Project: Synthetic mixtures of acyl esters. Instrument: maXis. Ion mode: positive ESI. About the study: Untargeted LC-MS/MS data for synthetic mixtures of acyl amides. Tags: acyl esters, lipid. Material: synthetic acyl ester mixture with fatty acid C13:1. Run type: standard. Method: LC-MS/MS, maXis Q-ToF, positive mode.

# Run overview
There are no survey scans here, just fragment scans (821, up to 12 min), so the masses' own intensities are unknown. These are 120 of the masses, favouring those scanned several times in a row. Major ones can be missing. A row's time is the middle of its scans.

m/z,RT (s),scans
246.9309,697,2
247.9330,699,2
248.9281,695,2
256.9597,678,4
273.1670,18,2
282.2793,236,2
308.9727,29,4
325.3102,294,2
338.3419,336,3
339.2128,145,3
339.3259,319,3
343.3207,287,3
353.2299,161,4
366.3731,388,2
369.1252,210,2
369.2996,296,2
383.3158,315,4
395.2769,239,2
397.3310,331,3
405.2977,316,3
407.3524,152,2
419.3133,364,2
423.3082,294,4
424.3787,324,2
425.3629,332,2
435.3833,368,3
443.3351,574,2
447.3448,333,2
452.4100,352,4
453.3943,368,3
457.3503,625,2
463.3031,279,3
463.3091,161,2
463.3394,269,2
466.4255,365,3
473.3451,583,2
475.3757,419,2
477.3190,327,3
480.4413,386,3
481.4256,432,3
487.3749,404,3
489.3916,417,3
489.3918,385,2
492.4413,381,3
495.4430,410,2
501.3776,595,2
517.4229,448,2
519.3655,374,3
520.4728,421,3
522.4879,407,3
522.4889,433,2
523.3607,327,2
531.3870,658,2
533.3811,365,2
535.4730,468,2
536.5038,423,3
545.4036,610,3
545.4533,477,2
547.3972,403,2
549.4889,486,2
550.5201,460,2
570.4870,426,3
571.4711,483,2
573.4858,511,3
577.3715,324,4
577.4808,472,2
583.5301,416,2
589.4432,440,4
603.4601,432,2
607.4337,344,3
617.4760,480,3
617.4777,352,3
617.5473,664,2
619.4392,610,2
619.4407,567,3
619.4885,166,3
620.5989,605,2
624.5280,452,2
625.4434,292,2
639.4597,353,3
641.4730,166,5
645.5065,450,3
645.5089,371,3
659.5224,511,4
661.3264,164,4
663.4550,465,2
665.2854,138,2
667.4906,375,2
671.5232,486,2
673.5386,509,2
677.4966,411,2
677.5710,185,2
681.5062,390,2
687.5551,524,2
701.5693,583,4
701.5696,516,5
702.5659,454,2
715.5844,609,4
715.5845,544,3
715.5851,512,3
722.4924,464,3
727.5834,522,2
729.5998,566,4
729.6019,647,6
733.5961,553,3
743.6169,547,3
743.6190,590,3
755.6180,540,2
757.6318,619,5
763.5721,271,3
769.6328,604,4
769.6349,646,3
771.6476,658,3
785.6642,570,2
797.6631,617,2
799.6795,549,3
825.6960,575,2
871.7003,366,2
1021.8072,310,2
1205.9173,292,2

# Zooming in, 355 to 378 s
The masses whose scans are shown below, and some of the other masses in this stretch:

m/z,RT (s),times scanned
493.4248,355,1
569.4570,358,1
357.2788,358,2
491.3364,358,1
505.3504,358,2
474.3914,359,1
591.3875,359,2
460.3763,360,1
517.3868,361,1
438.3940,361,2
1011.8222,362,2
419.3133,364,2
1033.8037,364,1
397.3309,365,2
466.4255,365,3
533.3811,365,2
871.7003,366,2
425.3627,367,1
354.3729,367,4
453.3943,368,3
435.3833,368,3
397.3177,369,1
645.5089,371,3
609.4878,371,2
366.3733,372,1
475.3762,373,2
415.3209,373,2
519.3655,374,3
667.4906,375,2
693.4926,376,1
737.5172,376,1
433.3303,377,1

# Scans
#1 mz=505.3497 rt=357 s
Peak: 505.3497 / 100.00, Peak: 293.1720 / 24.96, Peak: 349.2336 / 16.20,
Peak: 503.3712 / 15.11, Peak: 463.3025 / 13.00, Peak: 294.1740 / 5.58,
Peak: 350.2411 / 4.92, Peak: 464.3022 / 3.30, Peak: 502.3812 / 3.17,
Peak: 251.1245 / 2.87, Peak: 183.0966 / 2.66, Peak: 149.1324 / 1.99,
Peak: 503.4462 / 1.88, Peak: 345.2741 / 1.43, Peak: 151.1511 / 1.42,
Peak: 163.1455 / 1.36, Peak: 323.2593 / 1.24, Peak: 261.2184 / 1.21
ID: Ion formula probably C28H50NaO6+.
Fragment ions:
- 505.3497 C28H50NaO6+ (precursor)
- 463.3025 C25H44NaO6+ (loss of C3H6)
- 349.2336 C19H34NaO4+
- 293.1720 C15H26NaO4+
- 261.2184 C16H30NaO+
- 251.1245 C12H20NaO4+
- 149.1324 C11H17+

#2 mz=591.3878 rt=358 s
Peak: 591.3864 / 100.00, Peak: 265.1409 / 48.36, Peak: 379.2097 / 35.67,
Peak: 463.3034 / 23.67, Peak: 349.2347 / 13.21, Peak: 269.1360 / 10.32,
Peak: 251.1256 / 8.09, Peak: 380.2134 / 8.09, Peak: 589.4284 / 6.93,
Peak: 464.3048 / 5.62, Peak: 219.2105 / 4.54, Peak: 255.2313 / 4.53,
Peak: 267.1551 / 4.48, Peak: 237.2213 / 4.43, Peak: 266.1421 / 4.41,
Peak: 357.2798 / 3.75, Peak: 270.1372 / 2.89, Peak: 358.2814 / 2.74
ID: Likely formula C32H56O8 ([M+Na]+, ion C32H56NaO8+). A better scan would help confirm this.
Fragment ions:
- 591.3864 C32H56NaO8+ (precursor)
- 379.2097 C21H31O6+
- 349.2347 C19H34NaO4+
- 269.1360 C12H22NaO5+
- 267.1551 C13H24NaO4+
- 265.1409 C13H22NaO4+
- 255.2313 C16H31O2+
- 251.1256 C12H20NaO4+
- 237.2213 C16H29O+
- 219.2105 C16H27+

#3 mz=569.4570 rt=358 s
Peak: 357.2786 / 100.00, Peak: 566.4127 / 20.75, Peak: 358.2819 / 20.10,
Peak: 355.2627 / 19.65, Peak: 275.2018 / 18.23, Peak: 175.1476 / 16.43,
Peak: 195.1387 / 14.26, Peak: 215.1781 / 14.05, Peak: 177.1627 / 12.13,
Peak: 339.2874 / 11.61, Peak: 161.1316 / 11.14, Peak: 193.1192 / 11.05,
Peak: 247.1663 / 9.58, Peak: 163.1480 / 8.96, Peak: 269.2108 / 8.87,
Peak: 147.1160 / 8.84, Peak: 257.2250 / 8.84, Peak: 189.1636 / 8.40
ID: Ion formula probably C37H61O4+.
Fragment ions:
- 357.2786 C24H37O2+
- 355.2627 C24H35O2+
- 269.2108 C16H29O3+
- 257.2250 C19H29+
- 215.1781 C16H23+
- 189.1636 C14H21+
- 177.1627 C13H21+
- 175.1476 C13H19+
- 163.1480 C12H19+
- 161.1316 C12H17+
- 147.1160 C11H15+

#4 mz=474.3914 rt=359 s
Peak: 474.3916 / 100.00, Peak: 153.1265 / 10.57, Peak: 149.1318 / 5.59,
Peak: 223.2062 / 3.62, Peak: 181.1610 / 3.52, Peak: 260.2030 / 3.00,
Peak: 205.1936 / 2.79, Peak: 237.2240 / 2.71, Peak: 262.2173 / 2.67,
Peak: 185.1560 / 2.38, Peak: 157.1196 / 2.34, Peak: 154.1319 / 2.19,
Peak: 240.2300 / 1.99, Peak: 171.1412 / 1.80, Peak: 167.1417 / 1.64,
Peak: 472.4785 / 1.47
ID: The ion is C28H53NNaO3+. Another ion of the same compound would help confirm this.

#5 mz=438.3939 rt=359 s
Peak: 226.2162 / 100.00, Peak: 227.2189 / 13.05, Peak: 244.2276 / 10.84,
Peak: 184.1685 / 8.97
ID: Ion formula probably C27H52NO3+. Another ion of the same compound would help confirm this.
Fragment ions:
- 226.2162 C14H28NO+
- 184.1685 C11H22NO+

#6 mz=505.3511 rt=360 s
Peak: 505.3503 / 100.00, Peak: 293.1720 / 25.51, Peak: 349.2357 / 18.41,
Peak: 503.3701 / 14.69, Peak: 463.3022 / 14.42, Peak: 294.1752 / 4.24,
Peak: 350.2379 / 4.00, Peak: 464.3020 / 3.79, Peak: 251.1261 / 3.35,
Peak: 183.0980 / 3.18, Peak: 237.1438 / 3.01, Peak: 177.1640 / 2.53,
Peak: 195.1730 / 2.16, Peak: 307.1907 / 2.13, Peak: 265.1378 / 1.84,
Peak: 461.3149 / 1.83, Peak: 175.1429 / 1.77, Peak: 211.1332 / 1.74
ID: Ion formula probably C28H50NaO6+.
Fragment ions:
- 505.3503 C28H50NaO6+ (precursor)
- 463.3022 C25H44NaO6+ (loss of C3H6)
- 349.2357 C21H33O4+
- 307.1907 C18H27O4+
- 293.1720 C15H26NaO4+
- 211.1332 C12H19O3+
- 195.1730 C13H23O+
- 183.0980 C8H16NaO3+
- 177.1640 C13H21+

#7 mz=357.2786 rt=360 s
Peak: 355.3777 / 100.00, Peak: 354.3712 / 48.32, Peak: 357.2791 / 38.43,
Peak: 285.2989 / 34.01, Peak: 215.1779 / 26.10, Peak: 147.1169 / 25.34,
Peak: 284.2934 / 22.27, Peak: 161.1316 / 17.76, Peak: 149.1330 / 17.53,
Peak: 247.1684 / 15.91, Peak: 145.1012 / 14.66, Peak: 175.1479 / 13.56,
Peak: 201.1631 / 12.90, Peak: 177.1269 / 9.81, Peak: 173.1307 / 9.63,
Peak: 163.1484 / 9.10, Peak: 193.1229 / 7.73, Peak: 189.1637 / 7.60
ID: Ion formula probably C24H37O2+. Possibly formed in the source. Much of the strong signal is not assigned to this ion.

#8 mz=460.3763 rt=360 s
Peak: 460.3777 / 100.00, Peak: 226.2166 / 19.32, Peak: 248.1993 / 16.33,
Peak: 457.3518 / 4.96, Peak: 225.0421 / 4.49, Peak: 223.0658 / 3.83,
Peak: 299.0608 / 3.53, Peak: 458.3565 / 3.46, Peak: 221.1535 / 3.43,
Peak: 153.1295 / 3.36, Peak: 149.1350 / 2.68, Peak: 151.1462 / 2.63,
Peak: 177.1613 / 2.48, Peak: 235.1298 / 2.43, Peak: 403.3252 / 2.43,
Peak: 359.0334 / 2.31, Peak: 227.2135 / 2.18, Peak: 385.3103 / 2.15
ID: Ion formula probably C27H51NNaO3+. Another ion of the same compound would help confirm this.

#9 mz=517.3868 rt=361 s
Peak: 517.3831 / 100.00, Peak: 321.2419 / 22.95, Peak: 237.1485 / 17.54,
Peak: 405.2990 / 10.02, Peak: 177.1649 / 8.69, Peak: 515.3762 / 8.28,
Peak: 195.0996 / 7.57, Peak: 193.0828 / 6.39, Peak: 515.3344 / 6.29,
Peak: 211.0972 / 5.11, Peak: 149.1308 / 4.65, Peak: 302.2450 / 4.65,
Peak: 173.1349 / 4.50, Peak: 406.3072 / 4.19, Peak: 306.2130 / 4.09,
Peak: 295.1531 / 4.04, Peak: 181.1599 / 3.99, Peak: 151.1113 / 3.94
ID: Likely formula C30H54O5 ([M+Na]+, ion C30H54NaO5+). Another ion of the same compound would help confirm this.
Fragment ions:
- 406.3072 C25H42O4+•
- 405.2990 C25H41O4+
- 321.2419 C20H33O3+
- 237.1485 C14H21O3+
- 195.0996 C9H16NaO3+
- 193.0828 C9H14NaO3+
- 151.1113 C10H15O+

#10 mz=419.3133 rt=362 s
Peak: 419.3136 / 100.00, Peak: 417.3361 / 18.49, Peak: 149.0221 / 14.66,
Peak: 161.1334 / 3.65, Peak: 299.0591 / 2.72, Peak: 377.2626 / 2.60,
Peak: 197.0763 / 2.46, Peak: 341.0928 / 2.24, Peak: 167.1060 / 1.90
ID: Ion formula probably C24H44NaO4+. A better scan would help confirm this.

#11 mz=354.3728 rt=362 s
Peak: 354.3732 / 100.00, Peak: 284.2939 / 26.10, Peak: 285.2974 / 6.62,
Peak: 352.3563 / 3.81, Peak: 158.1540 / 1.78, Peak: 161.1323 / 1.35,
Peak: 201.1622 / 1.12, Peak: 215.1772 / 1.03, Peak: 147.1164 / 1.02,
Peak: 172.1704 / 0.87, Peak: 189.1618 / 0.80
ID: Likely formula C23H47NO ([M+H]+, ion C23H48NO+).
Fragment ions:
- 354.3732 C23H48NO+ (precursor)
- 284.2939 C18H38NO+ (loss of C5H10)
- 158.1540 C9H20NO+

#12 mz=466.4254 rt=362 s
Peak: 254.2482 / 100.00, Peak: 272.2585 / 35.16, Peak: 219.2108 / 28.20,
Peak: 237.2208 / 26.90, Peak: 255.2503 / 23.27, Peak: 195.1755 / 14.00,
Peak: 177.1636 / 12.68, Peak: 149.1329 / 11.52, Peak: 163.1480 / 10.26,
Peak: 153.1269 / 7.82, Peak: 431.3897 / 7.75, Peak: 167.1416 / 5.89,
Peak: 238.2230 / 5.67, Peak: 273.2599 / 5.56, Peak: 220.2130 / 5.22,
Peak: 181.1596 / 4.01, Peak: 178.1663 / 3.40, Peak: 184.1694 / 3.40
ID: Ion formula probably C29H56NO3+.
Fragment ions:
- 272.2585 C16H34NO2+
- 254.2482 C16H32NO+
- 237.2208 C16H29O+
- 219.2108 C16H27+
- 177.1636 C13H21+
- 163.1480 C12H19+
- 153.1269 C10H17O+
- 149.1329 C11H17+

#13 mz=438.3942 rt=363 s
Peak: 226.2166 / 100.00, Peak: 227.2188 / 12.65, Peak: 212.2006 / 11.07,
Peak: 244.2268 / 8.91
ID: Ion formula probably C27H52NO3+. Another ion of the same compound would help confirm this.
Fragment ions:
- 244.2268 C14H30NO2+
- 226.2166 C14H28NO+
- 212.2006 C13H26NO+

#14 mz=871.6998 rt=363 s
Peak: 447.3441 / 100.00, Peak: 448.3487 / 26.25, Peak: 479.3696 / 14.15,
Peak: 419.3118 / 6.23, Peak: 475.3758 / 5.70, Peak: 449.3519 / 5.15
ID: Likely formula C26H48O4 ([2M+Na]+, ion C52H96NaO8+). Another ion of the same compound would help confirm this.
Fragment ions:
- 479.3696 C27H52NaO5+
- 447.3441 C26H48NaO4+
- 419.3118 C24H44NaO4+

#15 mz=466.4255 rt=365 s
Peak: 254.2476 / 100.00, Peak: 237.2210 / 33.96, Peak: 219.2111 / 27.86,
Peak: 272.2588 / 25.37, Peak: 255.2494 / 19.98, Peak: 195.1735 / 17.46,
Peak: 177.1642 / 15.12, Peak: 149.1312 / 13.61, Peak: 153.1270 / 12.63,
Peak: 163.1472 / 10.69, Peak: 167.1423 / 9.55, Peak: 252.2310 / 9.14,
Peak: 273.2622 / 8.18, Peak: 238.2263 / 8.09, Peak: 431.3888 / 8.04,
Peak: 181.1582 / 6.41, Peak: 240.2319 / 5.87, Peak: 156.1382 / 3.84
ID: Ion formula probably C29H56NO3+.
Fragment ions:
- 431.3888 C29H51O2+ (loss of H2O + NH3)
- 272.2588 C16H34NO2+
- 254.2476 C16H32NO+
- 252.2310 C16H30NO+
- 240.2319 C15H30NO+
- 237.2210 C16H29O+
- 219.2111 C16H27+
- 195.1735 C13H23O+
- 181.1582 C12H21O+
- 177.1642 C13H21+
- 167.1423 C11H19O+
- 163.1472 C12H19+
- 153.1270 C10H17O+
- 149.1312 C11H17+

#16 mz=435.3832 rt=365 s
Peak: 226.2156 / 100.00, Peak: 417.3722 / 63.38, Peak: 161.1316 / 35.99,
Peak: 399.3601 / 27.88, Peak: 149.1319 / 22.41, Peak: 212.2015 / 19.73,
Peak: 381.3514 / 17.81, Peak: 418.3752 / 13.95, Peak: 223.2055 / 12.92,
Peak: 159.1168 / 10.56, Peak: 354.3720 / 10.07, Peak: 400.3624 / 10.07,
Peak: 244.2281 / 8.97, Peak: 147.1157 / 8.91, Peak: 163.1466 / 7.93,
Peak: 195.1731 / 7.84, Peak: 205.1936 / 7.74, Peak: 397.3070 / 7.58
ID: The ion is C28H51O3+.
Fragment ions:
- 417.3722 C28H49O2+ (loss of H2O)
- 399.3601 C28H47O+ (loss of 2 H2O)
- 381.3514 C28H45+ (loss of 3 H2O)
- 223.2055 C15H27O+
- 205.1936 C15H25+
- 195.1731 C13H23O+
- 161.1316 C12H17+
- 159.1168 C12H15+
- 149.1319 C11H17+
- 147.1157 C11H15+

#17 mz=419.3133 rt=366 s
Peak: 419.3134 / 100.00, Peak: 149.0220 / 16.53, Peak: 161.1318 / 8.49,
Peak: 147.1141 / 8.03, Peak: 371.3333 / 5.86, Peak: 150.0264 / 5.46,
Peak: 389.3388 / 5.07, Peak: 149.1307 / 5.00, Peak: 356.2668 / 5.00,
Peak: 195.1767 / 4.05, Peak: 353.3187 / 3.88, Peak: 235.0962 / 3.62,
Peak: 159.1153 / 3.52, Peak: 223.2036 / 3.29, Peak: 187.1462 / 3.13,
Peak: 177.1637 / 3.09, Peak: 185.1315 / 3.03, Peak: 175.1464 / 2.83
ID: Ion formula probably C24H44NaO4+.

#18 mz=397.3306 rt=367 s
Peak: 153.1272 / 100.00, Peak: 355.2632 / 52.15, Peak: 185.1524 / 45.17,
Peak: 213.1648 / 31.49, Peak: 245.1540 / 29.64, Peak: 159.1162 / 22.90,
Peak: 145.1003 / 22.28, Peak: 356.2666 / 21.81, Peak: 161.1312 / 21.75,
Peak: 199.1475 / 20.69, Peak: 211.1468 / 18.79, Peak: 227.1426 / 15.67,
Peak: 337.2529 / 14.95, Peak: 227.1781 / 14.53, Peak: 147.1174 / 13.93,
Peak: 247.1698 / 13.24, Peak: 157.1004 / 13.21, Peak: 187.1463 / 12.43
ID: Likely formula C24H44O4 ([M+H]+, ion C24H45O4+). Likely class: Fatty Acyls.
Fragment ions:
- 211.1468 C16H19+
- 199.1475 C15H19+
- 185.1524 C11H21O2+
- 161.1312 C12H17+
- 159.1162 C12H15+
- 157.1004 C12H13+
- 153.1272 C10H17O+
- 147.1174 C11H15+
- 145.1003 C11H13+

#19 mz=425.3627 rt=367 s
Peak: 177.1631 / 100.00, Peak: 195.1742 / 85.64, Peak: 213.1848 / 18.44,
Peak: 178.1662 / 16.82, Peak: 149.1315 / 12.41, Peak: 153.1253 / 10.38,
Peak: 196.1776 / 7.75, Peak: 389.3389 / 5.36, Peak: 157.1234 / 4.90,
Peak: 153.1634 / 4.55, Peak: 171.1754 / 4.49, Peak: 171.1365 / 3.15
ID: Elutes with scan 14, and together they fit one molecule, C26H48O4, as [2M+Na]+ there and [M+H]+ here. That would make the ion C26H49O4+.
Fragment ions:
- 213.1848 C13H25O2+
- 195.1742 C13H23O+
- 177.1631 C13H21+
- 153.1634 C11H21+
- 149.1315 C11H17+

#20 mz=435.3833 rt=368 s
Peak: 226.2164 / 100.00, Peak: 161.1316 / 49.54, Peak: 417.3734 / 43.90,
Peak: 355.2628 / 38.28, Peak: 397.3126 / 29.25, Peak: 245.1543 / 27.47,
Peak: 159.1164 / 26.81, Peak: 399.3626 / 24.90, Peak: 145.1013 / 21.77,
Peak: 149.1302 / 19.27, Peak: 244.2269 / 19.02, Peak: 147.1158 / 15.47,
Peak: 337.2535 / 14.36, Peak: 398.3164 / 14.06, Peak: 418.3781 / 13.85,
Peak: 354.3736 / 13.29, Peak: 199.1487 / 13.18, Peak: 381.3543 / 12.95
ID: The ion is C28H51O3+. A better scan would help confirm this. Much of the strong signal is not assigned to this ion.

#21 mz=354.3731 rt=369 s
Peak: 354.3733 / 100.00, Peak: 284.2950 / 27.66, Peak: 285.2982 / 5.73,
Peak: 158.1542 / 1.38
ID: Likely formula C23H47NO ([M+H]+, ion C23H48NO+). Likely class: Fatty Acyls.
Fragment ions:
- 354.3733 C23H48NO+ (precursor)
- 284.2950 C18H38NO+ (loss of C5H10)
- 158.1542 C9H20NO+

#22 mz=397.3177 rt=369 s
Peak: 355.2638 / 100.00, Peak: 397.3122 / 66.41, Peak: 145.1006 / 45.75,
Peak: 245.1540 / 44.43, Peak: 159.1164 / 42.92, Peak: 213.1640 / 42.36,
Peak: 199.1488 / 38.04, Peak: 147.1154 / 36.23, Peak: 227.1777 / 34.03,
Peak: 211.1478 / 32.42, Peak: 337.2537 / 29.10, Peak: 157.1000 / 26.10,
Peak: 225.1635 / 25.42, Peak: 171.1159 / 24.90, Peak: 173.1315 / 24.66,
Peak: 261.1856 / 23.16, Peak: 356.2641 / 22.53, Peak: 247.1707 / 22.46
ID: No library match. No confident formula. Small ions: 173.1315 C13H17+, 171.1159 C13H15+, 159.1164 C12H15+, 145.1006 C11H13+.

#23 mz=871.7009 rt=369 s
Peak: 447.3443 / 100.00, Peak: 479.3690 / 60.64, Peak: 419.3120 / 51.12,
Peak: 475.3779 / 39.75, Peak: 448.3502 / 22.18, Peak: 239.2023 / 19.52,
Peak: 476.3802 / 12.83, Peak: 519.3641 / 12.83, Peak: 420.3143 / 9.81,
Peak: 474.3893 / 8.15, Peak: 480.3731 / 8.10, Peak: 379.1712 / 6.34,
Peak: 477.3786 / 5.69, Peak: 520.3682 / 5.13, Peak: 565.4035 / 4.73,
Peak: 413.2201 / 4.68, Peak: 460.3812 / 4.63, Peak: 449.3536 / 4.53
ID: Likely formula C26H48O4 ([2M+Na]+, ion C52H96NaO8+). Another ion of the same compound would help confirm this.
Fragment ions:
- 519.3641 C29H52NaO6+
- 479.3690 C27H52NaO5+
- 477.3786 C26H53O7+
- 475.3779 C30H51O4+
- 447.3443 C26H48NaO4+
- 419.3120 C24H44NaO4+
- 379.1712 C18H28NaO7+

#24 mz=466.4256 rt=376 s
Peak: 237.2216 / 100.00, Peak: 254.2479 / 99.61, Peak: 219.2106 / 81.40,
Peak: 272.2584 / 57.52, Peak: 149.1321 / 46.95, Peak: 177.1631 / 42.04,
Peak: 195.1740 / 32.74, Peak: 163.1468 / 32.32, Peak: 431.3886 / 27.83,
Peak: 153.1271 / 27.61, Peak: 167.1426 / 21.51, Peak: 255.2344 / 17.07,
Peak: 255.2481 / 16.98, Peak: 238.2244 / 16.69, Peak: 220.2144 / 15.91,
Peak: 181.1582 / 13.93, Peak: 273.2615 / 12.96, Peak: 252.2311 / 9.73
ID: Ion formula probably C29H56NO3+.
Fragment ions:
- 431.3886 C29H51O2+ (loss of H2O + NH3)
- 272.2584 C16H34NO2+
- 254.2479 C16H32NO+
- 252.2311 C16H30NO+
- 237.2216 C16H29O+
- 219.2106 C16H27+
- 195.1740 C13H23O+
- 181.1582 C12H21O+
- 177.1631 C13H21+
- 167.1426 C11H19O+
- 163.1468 C12H19+
- 153.1271 C10H17O+
- 149.1321 C11H17+

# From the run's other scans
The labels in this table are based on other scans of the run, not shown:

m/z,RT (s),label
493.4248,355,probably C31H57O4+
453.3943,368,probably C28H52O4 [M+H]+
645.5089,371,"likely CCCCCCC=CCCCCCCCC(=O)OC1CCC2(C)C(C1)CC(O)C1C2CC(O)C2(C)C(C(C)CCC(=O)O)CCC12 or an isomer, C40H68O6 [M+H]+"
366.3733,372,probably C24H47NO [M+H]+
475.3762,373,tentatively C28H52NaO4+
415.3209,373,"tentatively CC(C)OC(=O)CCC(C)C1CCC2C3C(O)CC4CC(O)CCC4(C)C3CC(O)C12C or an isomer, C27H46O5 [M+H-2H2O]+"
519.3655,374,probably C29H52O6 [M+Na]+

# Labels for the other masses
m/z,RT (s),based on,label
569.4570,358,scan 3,tentatively C37H61O4+
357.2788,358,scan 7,tentatively C24H37O2+ (the spectrum may be mixed)
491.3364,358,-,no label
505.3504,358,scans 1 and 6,tentatively C28H50NaO6+
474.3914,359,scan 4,probably C28H53NNaO3+
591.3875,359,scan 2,probably C32H56O8 [M+Na]+
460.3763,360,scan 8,tentatively C27H51NNaO3+
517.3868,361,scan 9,probably C30H54O5 [M+Na]+
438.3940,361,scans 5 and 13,tentatively C27H52NO3+
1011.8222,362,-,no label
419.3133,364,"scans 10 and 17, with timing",probably [M+Na]+ of the molecule that gives 397.3309 (C24H44O4)
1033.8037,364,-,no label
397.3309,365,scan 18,probably C24H44O4 [M+H]+
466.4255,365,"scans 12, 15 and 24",tentatively C29H56NO3+
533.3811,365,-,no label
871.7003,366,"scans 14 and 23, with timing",probably [2M+Na]+ of the molecule that gives 425.3627 (C26H48O4)
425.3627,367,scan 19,probably C26H48O4 [M+H]+
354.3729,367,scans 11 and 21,probably C23H47NO [M+H]+
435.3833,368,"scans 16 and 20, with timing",probably [M+H-H2O]+ of the molecule that gives 453.3943 (C28H52O4)
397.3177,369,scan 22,no label
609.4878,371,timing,probably [M+H-2H2O]+ of the molecule that gives 645.5089 (C40H68O6)
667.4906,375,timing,probably [M+Na]+ of the molecule that gives 645.5089 (C40H68O6)
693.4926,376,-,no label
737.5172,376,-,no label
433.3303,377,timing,probably [M+H-H2O]+ of the molecule that gives 415.3209 (C27H46O5)

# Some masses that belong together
- At 365 s, 2 masses probably come from one molecule, C24H44O4: 397.3309 [M+H]+ and 419.3133 [M+Na]+.
- At 367 s, 2 masses probably come from one molecule, C26H48O4: 425.3627 [M+H]+ and 871.7003 [2M+Na]+.
- At 368 s, 2 masses probably come from one molecule, C28H52O4: 453.3943 [M+H]+ and 435.3833 [M+H-H2O]+.
- At 371 s, 3 masses probably come from one molecule, likely CCCCCCC=CCCCCCCCC(=O)OC1CCC2(C)C(C1)CC(O)C1C2CC(O)C2(C)C(C(C)CCC(=O)O)CCC12 or an isomer (C40H68O6): 645.5089 [M+H]+, 667.4906 [M+Na]+ and 609.4878 [M+H-2H2O]+.
- At 373 s, 2 masses probably come from one molecule, tentatively CC(C)OC(=O)CCC(C)C1CCC2C3C(O)CC4CC(O)CCC4(C)C3CC(O)C12C or an isomer (C27H46O5): 415.3209 [M+H-2H2O]+ and 433.3303 [M+H-H2O]+.